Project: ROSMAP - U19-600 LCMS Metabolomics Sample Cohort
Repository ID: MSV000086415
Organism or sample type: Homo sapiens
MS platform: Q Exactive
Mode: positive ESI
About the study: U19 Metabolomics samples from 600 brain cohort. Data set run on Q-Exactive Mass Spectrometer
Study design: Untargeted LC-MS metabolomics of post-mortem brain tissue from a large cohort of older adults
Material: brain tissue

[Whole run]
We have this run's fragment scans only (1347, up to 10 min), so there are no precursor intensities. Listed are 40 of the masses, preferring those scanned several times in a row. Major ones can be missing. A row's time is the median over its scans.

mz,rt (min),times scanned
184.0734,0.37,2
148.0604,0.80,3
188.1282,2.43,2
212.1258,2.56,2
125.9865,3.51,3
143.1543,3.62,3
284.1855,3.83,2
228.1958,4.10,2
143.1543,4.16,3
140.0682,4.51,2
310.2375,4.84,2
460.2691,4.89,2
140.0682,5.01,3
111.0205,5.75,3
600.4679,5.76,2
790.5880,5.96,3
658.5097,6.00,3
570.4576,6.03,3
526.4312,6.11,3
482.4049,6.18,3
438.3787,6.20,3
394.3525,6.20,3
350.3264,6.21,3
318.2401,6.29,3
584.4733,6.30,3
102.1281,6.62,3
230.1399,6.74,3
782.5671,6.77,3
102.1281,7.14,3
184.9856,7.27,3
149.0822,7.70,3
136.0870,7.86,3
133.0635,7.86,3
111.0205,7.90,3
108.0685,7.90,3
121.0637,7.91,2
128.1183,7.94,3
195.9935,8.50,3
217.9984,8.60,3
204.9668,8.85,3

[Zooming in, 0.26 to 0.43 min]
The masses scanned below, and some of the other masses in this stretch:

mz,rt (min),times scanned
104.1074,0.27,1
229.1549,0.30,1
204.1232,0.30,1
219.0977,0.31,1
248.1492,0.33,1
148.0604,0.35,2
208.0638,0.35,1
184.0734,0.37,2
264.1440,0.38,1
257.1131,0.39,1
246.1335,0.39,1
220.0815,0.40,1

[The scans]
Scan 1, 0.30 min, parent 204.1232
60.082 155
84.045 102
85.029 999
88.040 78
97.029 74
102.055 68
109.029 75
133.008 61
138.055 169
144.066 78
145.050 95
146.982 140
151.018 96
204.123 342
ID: Composition C9H18NO4+; not identified further.
Fragment ions: 204.123 = precursor; 145.050 = C6H9O4+ loss of C3H9N; 144.066 = C6H10NO3+ loss of C3H8O; 138.055 = C7H8NO2+; 109.029 = C6H5O2+; 102.055 = C4H8NO2+ loss of C5H10O2; 97.029 = C5H5O2+; 88.040 = C3H6NO2+ loss of C6H12O2; 85.029 = C4H5O2+ loss of C5H13NO2; 84.045 = C4H6NO+ loss of C5H12O3; 60.082 = C3H10N+ loss of C6H8O4

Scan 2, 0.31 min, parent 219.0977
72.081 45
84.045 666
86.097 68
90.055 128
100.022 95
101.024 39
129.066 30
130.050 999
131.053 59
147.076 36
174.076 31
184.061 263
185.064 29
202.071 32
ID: Ion C8H15N2O5+, likely [M+H]+ of C8H14N2O5; structure open. Class: Carboxylic acids and derivatives.
Fragment ions: 184.061 = C8H10NO4+ loss of H2O + NH3; 130.050 = C5H8NO3+ loss of C3H7NO2; 90.055 = C3H8NO2+ loss of C5H7NO3; 86.097 = C5H12N+ loss of C3H3NO5; 84.045 = C4H6NO+ loss of C4H9NO4; 72.081 = C4H10N+ loss of C4H5NO5
Ranked candidates for C8H14N2O5 [M+H]+: 49% N-lactoylglutamine, CC(O)C(=O)NC(CCC(N)=O)C(=O)O; 51% not listed

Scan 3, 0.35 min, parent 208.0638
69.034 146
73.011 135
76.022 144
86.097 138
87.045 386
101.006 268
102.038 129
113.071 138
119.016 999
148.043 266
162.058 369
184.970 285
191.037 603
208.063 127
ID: Ion C7H14NO4S+, likely [M+H]+ of C7H13NO4S; structure open. Class: Carboxylic acids and derivatives.
Fragment ions: 208.063 = precursor; 191.037 = C7H11O4S+ loss of NH3; 162.058 = C6H12NO2S+ loss of CH2O2; 148.043 = C5H10NO2S+ loss of C2H4O2; 119.016 = C4H7O2S+ loss of C3H7NO2; 102.038 = C4H8NS+ loss of C3H6O4; 101.006 = C4H5OS+ loss of C3H9NO3; 87.045 = C4H7O2+ loss of C3H7NO2S; 86.097 = C5H12N+ loss of C2H2O4S; 76.022 = C2H6NS+ loss of C5H8O4; 73.011 = C3H5S+ loss of C4H9NO4; 69.034 = C4H5O+ loss of C3H9NO3S
Ranked candidates for C7H13NO4S [M+H]+: 8% Isobuteine, CC(CSCC(N)C(=O)O)C(=O)O; 7% 3-(2-amino-2-carboxyethyl)sulfanylbutanoic acid, CC(CC(=O)O)SCC(N)C(=O)O; 85% not listed

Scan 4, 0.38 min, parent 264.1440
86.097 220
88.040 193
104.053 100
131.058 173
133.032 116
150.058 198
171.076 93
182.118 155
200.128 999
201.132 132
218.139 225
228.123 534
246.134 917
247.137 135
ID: Ion C11H22NO6+, likely [M+H]+ of C11H21NO6; structure open. Class: Carboxylic acids and derivatives.
Fragment ions: 246.134 = C11H20NO5+ loss of H2O; 228.123 = C11H18NO4+ loss of 2 H2O; 218.139 = C10H20NO4+ loss of CH2O2; 200.128 = C10H18NO3+ loss of CH2O2 + H2O; 182.118 = C10H16NO2+; 88.040 = C3H6NO2+ loss of C8H16O4; 86.097 = C5H12N+ loss of C6H10O6
Ranked candidates for C11H21NO6 [M+H]+: 19% CC(C)CC(NCC(=O)C(O)C(O)CO)C(=O)O; 6% CC(C)CC(NCC1(O)OCC(O)C1O)C(=O)O (in silico); 75% not listed

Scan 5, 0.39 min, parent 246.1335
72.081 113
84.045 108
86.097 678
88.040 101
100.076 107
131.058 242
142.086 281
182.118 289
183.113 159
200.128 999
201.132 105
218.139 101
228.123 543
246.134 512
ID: Elutes with scan 4, and the two masses fit one molecule, C11H21NO6, as [M+H]+ there and [M+H-H2O]+ here. The ion is then C11H20NO5+.
Fragment ions: 246.134 = precursor; 228.123 = C11H18NO4+ loss of H2O; 218.139 = C10H20NO4+ loss of CO; 200.128 = C10H18NO3+ loss of CH2O2; 182.118 = C10H16NO2+ loss of CH2O2 + H2O; 142.086 = C7H12NO2+ loss of C4H8O3; 100.076 = C5H10NO+ loss of C6H10O4; 88.040 = C3H6NO2+ loss of C8H14O3; 86.097 = C5H12N+ loss of C6H8O5; 84.045 = C4H6NO+ loss of C7H14O4; 72.081 = C4H10N+ loss of C7H10O5

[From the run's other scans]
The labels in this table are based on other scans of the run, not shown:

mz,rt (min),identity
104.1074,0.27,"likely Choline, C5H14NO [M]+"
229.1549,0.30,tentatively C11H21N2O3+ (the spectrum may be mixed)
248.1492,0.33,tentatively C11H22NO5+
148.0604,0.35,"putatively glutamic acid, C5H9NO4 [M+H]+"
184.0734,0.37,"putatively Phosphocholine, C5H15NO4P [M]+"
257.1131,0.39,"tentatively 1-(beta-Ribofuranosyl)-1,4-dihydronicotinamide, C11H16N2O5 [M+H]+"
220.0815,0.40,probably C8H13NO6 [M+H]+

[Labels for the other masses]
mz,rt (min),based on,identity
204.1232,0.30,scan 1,C9H18NO4+
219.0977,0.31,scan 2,probably C8H14N2O5 [M+H]+
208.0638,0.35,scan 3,probably C7H13NO4S [M+H]+
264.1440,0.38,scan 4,probably C11H21NO6 [M+H]+
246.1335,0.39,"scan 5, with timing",probably [M+H-H2O]+ of the molecule that gives 264.1440 (C11H21NO6)

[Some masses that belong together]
- At 0.38 min, 2 masses probably come from one molecule, C11H21NO6: 264.1440 [M+H]+ and 246.1335 [M+H-H2O]+.